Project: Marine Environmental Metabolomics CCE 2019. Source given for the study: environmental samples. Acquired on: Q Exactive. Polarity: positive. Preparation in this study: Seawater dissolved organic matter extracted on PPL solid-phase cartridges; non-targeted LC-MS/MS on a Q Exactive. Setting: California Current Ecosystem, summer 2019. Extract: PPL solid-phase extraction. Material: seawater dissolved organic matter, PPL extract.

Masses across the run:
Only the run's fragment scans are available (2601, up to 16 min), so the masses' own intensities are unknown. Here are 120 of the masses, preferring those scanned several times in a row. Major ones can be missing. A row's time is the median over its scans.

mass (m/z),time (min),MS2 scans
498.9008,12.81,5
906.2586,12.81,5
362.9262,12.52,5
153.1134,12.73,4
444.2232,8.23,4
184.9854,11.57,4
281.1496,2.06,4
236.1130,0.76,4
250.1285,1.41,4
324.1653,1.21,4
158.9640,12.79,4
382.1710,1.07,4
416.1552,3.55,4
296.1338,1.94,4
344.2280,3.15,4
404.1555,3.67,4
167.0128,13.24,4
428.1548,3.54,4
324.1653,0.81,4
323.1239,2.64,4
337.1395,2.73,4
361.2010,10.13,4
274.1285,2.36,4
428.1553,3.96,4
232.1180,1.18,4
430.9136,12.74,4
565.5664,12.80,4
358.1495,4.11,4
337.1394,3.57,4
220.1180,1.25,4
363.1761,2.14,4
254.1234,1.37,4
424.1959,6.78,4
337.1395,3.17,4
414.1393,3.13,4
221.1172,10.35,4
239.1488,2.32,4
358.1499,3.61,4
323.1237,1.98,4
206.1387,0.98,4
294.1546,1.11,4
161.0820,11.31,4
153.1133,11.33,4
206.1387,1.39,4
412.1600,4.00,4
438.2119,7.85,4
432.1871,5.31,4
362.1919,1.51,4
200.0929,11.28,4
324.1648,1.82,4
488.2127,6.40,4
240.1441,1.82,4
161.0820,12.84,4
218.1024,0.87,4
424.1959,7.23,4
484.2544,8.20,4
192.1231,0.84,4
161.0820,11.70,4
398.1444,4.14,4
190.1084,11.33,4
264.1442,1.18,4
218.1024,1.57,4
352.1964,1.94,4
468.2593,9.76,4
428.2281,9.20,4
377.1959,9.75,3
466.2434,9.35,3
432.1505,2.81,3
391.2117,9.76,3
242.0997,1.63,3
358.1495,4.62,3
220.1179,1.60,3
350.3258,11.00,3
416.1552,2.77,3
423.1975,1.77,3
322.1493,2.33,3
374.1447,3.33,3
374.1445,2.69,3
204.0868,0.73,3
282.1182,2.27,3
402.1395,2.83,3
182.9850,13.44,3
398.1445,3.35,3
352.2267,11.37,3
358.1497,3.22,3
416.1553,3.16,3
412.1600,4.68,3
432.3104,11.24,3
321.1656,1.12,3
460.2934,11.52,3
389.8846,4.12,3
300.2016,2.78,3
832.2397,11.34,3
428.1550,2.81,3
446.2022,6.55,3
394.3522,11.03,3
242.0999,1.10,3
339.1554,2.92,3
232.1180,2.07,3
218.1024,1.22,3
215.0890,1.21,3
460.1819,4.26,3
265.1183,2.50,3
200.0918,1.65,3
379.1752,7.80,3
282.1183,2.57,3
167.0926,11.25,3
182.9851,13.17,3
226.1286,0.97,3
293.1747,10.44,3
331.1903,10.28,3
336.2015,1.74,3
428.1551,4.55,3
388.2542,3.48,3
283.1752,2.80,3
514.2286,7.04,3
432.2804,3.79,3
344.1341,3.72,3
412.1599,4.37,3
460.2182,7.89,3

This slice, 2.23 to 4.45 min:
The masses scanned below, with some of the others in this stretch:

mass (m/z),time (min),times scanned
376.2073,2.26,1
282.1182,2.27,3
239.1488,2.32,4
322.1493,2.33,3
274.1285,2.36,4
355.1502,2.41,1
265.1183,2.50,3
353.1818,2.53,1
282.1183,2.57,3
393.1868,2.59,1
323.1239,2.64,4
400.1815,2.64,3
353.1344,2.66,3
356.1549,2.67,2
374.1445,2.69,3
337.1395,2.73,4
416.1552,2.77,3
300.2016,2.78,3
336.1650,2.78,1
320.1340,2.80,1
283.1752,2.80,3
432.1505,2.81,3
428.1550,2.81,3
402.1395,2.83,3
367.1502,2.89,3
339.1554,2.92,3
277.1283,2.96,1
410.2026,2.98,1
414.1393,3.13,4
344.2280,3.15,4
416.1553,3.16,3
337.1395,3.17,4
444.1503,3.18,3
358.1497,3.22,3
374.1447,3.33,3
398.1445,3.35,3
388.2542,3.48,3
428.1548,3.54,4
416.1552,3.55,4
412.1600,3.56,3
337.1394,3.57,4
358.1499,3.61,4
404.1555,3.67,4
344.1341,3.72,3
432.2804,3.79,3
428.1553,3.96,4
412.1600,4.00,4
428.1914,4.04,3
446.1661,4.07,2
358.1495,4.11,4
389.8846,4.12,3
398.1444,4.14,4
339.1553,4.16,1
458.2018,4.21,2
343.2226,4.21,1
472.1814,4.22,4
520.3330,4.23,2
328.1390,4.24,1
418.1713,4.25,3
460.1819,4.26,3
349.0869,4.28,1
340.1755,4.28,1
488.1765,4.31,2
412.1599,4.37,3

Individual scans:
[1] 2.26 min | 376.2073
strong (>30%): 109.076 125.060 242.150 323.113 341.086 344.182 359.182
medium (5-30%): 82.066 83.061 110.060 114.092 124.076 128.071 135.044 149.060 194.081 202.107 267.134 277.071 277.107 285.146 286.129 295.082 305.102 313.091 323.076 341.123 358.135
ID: Precursor loses NH3 to 359.182, CH4O to 344.182, C3H9NO2 to 285.146. Formula candidates: C16H30N3O7+, score 0.89. Under C16H30N3O7+: assigned product ions: 359.182 C16H27N2O7+, 344.182 C15H26N3O6+, 286.129 C13H20NO6+, 285.146 C13H21N2O5+, 242.150 C11H20N3O3+, 202.107 C9H16NO4+, 194.081 C10H12NO3+, 149.060 C9H9O2+, 135.044 C8H7O2+, 128.071 C6H10NO2+, 125.060 C7H9O2+, 124.076 C7H10NO+, 114.092 C6H12NO+, 110.060 C6H8NO+, 109.076 C6H9N2+, 83.061 C4H7N2+, 82.066 C5H8N+. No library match.

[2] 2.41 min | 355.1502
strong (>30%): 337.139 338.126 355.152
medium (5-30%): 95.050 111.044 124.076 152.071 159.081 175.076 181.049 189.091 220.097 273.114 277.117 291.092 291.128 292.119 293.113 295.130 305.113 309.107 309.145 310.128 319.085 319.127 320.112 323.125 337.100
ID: Tentative composition C16H23N2O7+. Another ion of the same compound would help confirm this.
Annotated peaks: m/z 95.050 C6H7O+ | m/z 111.044 C6H7O2+ | m/z 124.076 C7H10NO+ | m/z 152.071 C8H10NO2+ | m/z 159.081 C11H11O+ loss of C5H12N2O6 | m/z 175.076 C11H11O2+ loss of C5H12N2O5 | m/z 181.049 C9H9O4+ loss of C7H14N2O3 | m/z 189.091 C12H13O2+ loss of C4H10N2O5 | m/z 220.097 C12H14NO3+ loss of C4H9NO4 | m/z 292.119 C15H18NO5+ loss of CH5NO2 | m/z 293.113 C14H17N2O5+ loss of C2H6O2 | m/z 295.130 C14H19N2O5+ loss of C2H4O2 | m/z 305.113 C15H17N2O5+ | m/z 309.145 C15H21N2O5+ loss of CH2O2 | m/z 310.128 C15H20NO6+ loss of CH3NO | m/z 323.125 C15H19N2O6+ loss of CH4O | m/z 337.139 C16H21N2O6+ loss of H2O | m/z 355.152 C16H23N2O7+ (precursor)

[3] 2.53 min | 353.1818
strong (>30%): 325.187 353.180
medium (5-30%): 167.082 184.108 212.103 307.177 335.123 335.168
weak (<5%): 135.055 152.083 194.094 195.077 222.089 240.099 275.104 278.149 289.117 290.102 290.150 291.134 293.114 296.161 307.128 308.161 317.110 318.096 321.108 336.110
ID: Precursor loses CO to 325.187, CH3NO to 308.161, CH2O2 to 307.177. Formula candidates: C16H25N4O5+, score 0.88. If right, neutral C16H24N4O5, [M+H]+. Under C16H25N4O5+: fragment formulas: 325.187 C15H25N4O4+, 308.161 C15H22N3O4+, 307.177 C15H23N4O3+, 296.161 C14H22N3O4+, 293.114 C14H17N2O5+, 290.150 C15H20N3O3+, 275.104 C14H15N2O4+, 240.099 C10H14N3O4+, 212.103 C9H14N3O3+, 195.077 C9H11N2O3+, 194.094 C9H12N3O2+, 184.108 C8H14N3O2+, 167.082 C8H11N2O2+, 135.055 C7H7N2O+. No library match.

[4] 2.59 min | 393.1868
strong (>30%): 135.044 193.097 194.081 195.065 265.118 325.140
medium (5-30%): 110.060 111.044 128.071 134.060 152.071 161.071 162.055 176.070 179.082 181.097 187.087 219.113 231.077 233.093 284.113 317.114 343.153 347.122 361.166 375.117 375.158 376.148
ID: Low-mass fragments fit 128.071 C6H10NO2+, 111.044 C6H7O2+, 110.060 C6H8NO+. Formula candidates: C16H29N2O9+, score 0.39. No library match.

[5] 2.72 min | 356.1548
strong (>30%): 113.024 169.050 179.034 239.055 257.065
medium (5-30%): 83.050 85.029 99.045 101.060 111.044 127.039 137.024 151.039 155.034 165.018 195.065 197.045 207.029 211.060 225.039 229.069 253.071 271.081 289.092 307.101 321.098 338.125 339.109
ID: Likely calcium adduct ion: CaC13H32O6S+.

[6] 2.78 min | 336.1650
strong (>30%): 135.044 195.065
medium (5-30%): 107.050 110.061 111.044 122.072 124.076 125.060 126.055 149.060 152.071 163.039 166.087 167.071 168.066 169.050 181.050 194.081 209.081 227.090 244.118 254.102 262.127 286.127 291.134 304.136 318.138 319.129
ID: Likely calcium adduct ion: CaC9H29N4O5Na+.

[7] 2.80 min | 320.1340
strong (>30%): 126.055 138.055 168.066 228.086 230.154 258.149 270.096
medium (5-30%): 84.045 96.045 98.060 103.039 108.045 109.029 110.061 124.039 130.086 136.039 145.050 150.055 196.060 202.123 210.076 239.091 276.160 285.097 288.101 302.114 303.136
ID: Tentative composition C13H22NO8+.
Annotated peaks: m/z 84.045 C4H6NO+ | m/z 96.045 C5H6NO+ | m/z 98.060 C5H8NO+ | m/z 103.039 C4H7O3+ | m/z 108.045 C6H6NO+ | m/z 109.029 C6H5O2+ | m/z 110.061 C6H8NO+ | m/z 124.039 C6H6NO2+ loss of C7H16O6 | m/z 126.055 C6H8NO2+ loss of C7H14O6 | m/z 130.086 C6H12NO2+ loss of C7H10O6 | m/z 136.039 C7H6NO2+ | m/z 138.055 C7H8NO2+ loss of C6H14O6 | m/z 145.050 C6H9O4+ loss of C7H13NO4 | m/z 150.055 C8H8NO2+ | m/z 168.066 C8H10NO3+ loss of C5H12O5 | m/z 210.076 C10H12NO4+ | m/z 285.097 C13H17O7+ loss of H2O + NH3

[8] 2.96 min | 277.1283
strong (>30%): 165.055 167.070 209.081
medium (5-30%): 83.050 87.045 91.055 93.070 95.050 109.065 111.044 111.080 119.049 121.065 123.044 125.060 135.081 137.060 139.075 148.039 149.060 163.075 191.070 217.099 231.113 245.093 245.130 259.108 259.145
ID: Low-mass fragments fit 125.060 C7H9O2+, 111.080 C7H11O+, 111.044 C6H7O2+, 109.065 C7H9O+, 95.050 C6H7O+, 93.070 C7H9+, 91.055 C7H7+, 87.045 C4H7O2+, 83.050 C5H7O+. Formula: undetermined. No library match.

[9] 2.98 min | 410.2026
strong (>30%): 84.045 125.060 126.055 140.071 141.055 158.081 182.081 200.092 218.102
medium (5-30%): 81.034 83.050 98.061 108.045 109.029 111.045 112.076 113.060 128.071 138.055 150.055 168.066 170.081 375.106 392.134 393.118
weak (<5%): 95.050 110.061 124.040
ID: Formula candidates: C17H32NO10+, score 0.55. Under C17H32NO10+: fragment formulas: 218.102 C9H16NO5+, 200.092 C9H14NO4+, 182.081 C9H12NO3+, 170.081 C8H12NO3+, 168.066 C8H10NO3+, 158.081 C7H12NO3+, 150.055 C8H8NO2+, 141.055 C7H9O3+, 125.060 C7H9O2+, 113.060 C6H9O2+, 111.045 C6H7O2+, 109.029 C6H5O2+, 95.050 C6H7O+, 83.050 C5H7O+, 81.034 C5H5O+. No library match.

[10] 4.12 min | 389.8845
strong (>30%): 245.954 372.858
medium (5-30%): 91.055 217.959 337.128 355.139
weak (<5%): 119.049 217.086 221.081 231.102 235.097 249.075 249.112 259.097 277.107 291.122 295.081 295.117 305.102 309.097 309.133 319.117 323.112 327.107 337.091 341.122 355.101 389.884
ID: Precursor loses NH3 to 372.858. Low-mass fragments fit 91.055 C7H7+. Formula: undetermined. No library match.

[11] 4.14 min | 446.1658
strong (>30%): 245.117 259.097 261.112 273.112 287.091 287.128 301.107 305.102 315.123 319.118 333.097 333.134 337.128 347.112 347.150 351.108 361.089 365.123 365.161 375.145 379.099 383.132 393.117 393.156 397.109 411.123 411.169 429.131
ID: Tentative composition C19H28NO11+.
Annotated peaks: m/z 245.117 C15H17O3+ | m/z 261.112 C15H17O4+ loss of C4H11NO7 | m/z 273.112 C16H17O4+ | m/z 287.091 C16H15O5+ | m/z 287.128 C17H19O4+ | m/z 301.107 C17H17O5+ | m/z 305.102 C16H17O6+ | m/z 315.123 C18H19O5+ | m/z 319.118 C17H19O6+ | m/z 333.097 C17H17O7+ | m/z 333.134 C18H21O6+ | m/z 337.128 C17H21O7+ loss of C2H7NO4 | m/z 347.112 C18H19O7+ | m/z 351.108 C17H19O8+ | m/z 365.123 C18H21O8+

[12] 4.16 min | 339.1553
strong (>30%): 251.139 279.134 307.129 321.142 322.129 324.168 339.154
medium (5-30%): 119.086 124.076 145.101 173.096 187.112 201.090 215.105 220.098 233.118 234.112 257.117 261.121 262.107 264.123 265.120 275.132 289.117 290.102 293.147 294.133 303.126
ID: The ion is C16H23N2O6+. A better scan would help confirm this.
Annotated peaks: m/z 119.086 C9H11+ | m/z 124.076 C7H10NO+ | m/z 145.101 C11H13+ loss of C5H10N2O6 | m/z 173.096 C12H13O+ loss of C4H10N2O5 | m/z 187.112 C13H15O+ loss of C3H8N2O5 | m/z 220.098 C12H14NO3+ loss of C4H9NO3 | m/z 233.118 C14H17O3+ loss of C2H6N2O3 | m/z 234.112 C13H16NO3+ loss of C3H7NO3 | m/z 251.139 C13H19N2O3+ loss of C3H4O3 | m/z 262.107 C14H16NO4+ loss of C2H7NO2 | m/z 279.134 C14H19N2O4+ loss of C2H4O2 | m/z 294.133 C15H20NO5+ loss of CH3NO | m/z 307.129 C15H19N2O5+ loss of CH4O | m/z 322.129 C16H20NO6+ loss of NH3 | m/z 339.154 C16H23N2O6+ (precursor)

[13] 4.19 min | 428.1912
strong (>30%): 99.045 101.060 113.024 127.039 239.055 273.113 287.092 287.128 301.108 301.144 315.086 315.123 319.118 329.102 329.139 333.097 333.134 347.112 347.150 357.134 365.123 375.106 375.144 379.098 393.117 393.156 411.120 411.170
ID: Ion C20H30NO9+, likely [M+NH4]+ of C20H26O9; structure open.
Annotated peaks: m/z 99.045 C5H7O2+ | m/z 101.060 C5H9O2+ | m/z 113.024 C5H5O3+ | m/z 127.039 C6H7O3+ | m/z 287.128 C17H19O4+ | m/z 301.108 C17H17O5+ | m/z 301.144 C18H21O4+ | m/z 315.086 C17H15O6+ | m/z 315.123 C18H19O5+ | m/z 319.118 C17H19O6+ | m/z 329.102 C18H17O6+ | m/z 329.139 C19H21O5+ | m/z 333.097 C17H17O7+ | m/z 333.134 C18H21O6+ | m/z 347.112 C18H19O7+ | m/z 347.150 C19H23O6+ | m/z 357.134 C20H21O6+ | m/z 365.123 C18H21O8+ | m/z 375.144 C20H23O7+ loss of 2 H2O + NH3 | m/z 393.156 C20H25O8+ loss of H2O + NH3

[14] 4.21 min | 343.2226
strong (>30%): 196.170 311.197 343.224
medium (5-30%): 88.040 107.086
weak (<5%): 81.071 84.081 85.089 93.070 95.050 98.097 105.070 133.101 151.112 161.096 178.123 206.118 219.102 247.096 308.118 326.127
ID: Precursor loses CH4O to 311.197. Formula candidates: C17H31N2O5+, score 0.61. If right, neutral C17H30N2O5, [M+H]+. Under C17H31N2O5+: assigned ions: 311.197 C16H27N2O4+, 196.170 C12H22NO+, 107.086 C8H11+, 93.070 C7H9+, 88.040 C3H6NO2+. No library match.

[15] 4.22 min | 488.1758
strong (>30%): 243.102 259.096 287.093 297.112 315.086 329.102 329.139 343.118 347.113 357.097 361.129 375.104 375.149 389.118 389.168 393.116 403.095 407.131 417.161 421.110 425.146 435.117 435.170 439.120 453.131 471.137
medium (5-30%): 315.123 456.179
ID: The ion is C21H30NO12+.

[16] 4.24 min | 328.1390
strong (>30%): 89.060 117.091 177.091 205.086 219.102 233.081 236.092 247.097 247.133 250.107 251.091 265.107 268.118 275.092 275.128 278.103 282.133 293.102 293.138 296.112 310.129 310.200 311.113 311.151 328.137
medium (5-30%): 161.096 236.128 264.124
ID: Ion C15H22NO7+, likely [M+H]+ of C15H21NO7; structure open.
Annotated peaks: m/z 89.060 C4H9O2+ | m/z 117.091 C6H13O2+ | m/z 161.096 C11H13O+ loss of C4H9NO6 | m/z 177.091 C11H13O2+ loss of C4H9NO5 | m/z 205.086 C12H13O3+ loss of C3H9NO4 | m/z 219.102 C13H15O3+ loss of C2H7NO4 | m/z 233.081 C13H13O4+ | m/z 236.092 C12H14NO4+ loss of C3H8O3 | m/z 236.128 C13H18NO3+ loss of C2H4O4 | m/z 247.097 C14H15O4+ | m/z 264.124 C14H18NO4+ loss of CH2O2 + H2O | m/z 265.107 C14H17O5+ loss of CH5NO2 | m/z 268.118 C13H18NO5+ loss of C2H4O2 | m/z 275.092 C15H15O5+ loss of 2 H2O + NH3 | m/z 278.103 C14H16NO5+ | m/z 282.133 C14H20NO5+ loss of CH2O2 | m/z 293.102 C15H17O6+ loss of H2O + NH3 | m/z 310.129 C15H20NO6+ loss of H2O | m/z 311.113 C15H19O7+ loss of NH3 | m/z 328.137 C15H22NO7+ (precursor)

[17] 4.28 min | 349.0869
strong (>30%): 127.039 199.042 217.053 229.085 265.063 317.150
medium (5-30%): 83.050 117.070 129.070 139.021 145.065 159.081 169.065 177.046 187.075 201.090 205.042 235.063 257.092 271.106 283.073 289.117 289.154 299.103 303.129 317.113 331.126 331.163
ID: Likely calcium adduct ion: CaC12H23NO6S+.

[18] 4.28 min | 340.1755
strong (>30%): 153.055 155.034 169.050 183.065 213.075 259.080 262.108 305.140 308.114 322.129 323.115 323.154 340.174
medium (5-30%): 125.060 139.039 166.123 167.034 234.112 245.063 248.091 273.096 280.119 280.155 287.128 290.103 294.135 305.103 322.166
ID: Precursor loses H2O to 322.166, H2O + NH3 to 305.140, C2H6O to 294.135, C2H4O2 to 280.155. Low-mass fragments fit 125.060 C7H9O2+. Formula: undetermined. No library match.

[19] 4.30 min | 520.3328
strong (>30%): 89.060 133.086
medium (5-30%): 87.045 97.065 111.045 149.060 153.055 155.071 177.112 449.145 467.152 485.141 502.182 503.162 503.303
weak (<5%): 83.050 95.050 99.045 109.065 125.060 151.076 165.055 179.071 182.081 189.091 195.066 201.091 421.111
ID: Likely undecaethylene glycol, OCCOCCOCCOCCOCCOCCOCCOCCOCCOCCOCCO (C22H46O12, [M+NH4]+). Class: Organooxygen compounds.
Chance of each structure for C22H46O12 [M+NH4]+: undecaethylene glycol, OCCOCCOCCOCCOCCOCCOCCOCCOCCOCCOCCO, p=0.87 | something else, p=0.13
Annotated peaks: m/z 83.050 C5H7O+ | m/z 87.045 C4H7O2+ | m/z 89.060 C4H9O2+ | m/z 95.050 C6H7O+ | m/z 97.065 C6H9O+ | m/z 99.045 C5H7O2+ | m/z 109.065 C7H9O+ | m/z 111.045 C6H7O2+ | m/z 133.086 C6H13O3+ | m/z 149.060 C9H9O2+ | m/z 151.076 C9H11O2+ | m/z 153.055 C8H9O3+ | m/z 155.071 C8H11O3+ | m/z 165.055 C9H9O3+ | m/z 177.112 C8H17O4+ | m/z 179.071 C10H11O3+ | m/z 182.081 C9H12NO3+ | m/z 201.091 C13H13O2+

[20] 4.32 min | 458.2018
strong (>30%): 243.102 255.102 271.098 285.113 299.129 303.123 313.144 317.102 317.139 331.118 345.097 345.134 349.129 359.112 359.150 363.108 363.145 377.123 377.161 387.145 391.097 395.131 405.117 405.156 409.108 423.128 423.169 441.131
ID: The ion is C21H32NO10+.
Annotated peaks: m/z 243.102 C15H15O3+ | m/z 299.129 C18H19O4+ | m/z 313.144 C19H21O4+ | m/z 317.139 C18H21O5+ | m/z 331.118 C18H19O6+ | m/z 345.097 C18H17O7+ | m/z 345.134 C19H21O6+ | m/z 349.129 C18H21O7+ | m/z 359.112 C19H19O7+ | m/z 359.150 C20H23O6+ | m/z 363.108 C18H19O8+ | m/z 363.145 C19H23O7+ | m/z 377.123 C19H21O8+ | m/z 377.161 C20H25O7+ | m/z 387.145 C21H23O7+ | m/z 405.156 C21H25O8+ loss of 2 H2O + NH3

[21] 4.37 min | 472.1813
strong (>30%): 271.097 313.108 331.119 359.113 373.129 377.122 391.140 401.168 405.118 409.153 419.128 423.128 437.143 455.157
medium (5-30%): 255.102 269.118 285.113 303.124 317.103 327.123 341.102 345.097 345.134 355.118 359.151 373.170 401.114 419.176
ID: The ion is C21H30NO11+.
Annotated peaks: m/z 255.102 C16H15O3+ | m/z 303.124 C17H19O5+ loss of C4H11NO6 | m/z 313.108 C18H17O5+ | m/z 327.123 C19H19O5+ | m/z 331.119 C18H19O6+ | m/z 341.102 C19H17O6+ | m/z 345.097 C18H17O7+ | m/z 345.134 C19H21O6+ | m/z 355.118 C20H19O6+ | m/z 359.113 C19H19O7+ | m/z 359.151 C20H23O6+ | m/z 373.129 C20H21O7+ | m/z 391.140 C20H23O8+ | m/z 401.168 C18H27NO9+• | m/z 405.118 C20H21O9+ | m/z 455.157 C21H27O11+ loss of NH3

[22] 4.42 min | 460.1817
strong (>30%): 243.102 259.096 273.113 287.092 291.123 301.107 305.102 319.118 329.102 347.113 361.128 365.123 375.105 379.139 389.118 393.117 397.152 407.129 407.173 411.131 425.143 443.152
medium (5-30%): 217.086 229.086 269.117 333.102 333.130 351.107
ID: The ion is C20H30NO11+.
Annotated peaks: m/z 217.086 C13H13O3+ | m/z 229.086 C14H13O3+ | m/z 243.102 C15H15O3+ | m/z 269.117 C17H17O3+ | m/z 291.123 C16H19O5+ loss of C4H11NO6 | m/z 301.107 C17H17O5+ | m/z 319.118 C17H19O6+ | m/z 329.102 C18H17O6+ | m/z 347.113 C18H19O7+ | m/z 351.107 C17H19O8+ | m/z 361.128 C19H21O7+ | m/z 365.123 C18H21O8+ | m/z 379.139 C19H23O8+ | m/z 411.131 C19H23O10+

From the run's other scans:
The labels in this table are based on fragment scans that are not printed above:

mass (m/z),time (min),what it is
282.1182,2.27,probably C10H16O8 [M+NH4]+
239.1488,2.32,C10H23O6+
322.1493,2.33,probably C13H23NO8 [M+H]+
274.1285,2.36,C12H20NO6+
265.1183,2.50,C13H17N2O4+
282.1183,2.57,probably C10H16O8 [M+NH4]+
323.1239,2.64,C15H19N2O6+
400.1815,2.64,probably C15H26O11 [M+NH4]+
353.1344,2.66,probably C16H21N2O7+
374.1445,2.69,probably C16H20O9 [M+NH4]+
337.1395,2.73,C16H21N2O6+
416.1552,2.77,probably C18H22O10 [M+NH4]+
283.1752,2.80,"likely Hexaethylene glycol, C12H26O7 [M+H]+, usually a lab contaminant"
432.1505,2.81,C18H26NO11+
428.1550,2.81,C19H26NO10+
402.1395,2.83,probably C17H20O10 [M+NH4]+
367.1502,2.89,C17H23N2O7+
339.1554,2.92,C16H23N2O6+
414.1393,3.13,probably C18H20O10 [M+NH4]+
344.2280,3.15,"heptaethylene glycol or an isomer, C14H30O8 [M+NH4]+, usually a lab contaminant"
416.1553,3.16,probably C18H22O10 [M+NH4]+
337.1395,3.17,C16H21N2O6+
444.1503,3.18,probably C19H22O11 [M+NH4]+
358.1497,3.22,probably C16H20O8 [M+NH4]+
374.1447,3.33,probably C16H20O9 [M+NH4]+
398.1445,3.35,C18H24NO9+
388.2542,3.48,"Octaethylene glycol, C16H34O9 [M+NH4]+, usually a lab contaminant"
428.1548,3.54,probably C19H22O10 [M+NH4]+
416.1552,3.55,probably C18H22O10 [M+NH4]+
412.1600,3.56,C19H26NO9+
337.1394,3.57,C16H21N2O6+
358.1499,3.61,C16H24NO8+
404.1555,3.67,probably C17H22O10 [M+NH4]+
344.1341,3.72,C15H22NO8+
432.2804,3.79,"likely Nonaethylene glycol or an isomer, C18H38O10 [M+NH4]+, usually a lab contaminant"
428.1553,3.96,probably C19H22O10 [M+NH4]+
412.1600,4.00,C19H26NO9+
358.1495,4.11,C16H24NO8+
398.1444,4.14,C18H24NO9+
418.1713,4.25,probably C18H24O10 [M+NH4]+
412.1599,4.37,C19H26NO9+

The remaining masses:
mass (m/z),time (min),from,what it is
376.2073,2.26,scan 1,unlabelled
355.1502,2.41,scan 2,tentatively C16H23N2O7+
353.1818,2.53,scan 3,unlabelled
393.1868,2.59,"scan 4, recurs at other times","unlabelled (perhaps background, or a peak's tail)"
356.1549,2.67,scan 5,probably a calcium adduct ion
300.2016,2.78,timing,"probably [M+NH4]+ of the molecule that gives 283.1752 (likely Hexaethylene glycol), usually a lab contaminant"
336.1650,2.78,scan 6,probably a calcium adduct ion
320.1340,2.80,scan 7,tentatively C13H22NO8+
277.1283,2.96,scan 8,unlabelled
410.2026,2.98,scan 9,unlabelled
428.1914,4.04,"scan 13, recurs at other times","probably C20H26O9 [M+NH4]+ (perhaps background, or a peak's tail)"
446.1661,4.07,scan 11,tentatively C19H28NO11+
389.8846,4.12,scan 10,unlabelled
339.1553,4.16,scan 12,probably C16H23N2O6+
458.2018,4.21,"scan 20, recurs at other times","C21H32NO10+ (perhaps background, or a peak's tail)"
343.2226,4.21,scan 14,unlabelled
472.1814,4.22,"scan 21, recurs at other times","C21H30NO11+ (perhaps background, or a peak's tail)"
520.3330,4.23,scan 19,"likely undecaethylene glycol, C22H46O12 [M+NH4]+, usually a lab contaminant"
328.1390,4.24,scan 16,probably C15H21NO7 [M+H]+
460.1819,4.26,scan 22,C20H30NO11+
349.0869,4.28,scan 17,probably a calcium adduct ion
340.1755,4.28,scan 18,unlabelled
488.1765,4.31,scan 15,probably C21H30NO12+

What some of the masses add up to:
- At 2.80 min, 2 masses probably come from one molecule, likely Hexaethylene glycol (C12H26O7), usually a lab contaminant: 283.1752 [M+H]+ and 300.2016 [M+NH4]+.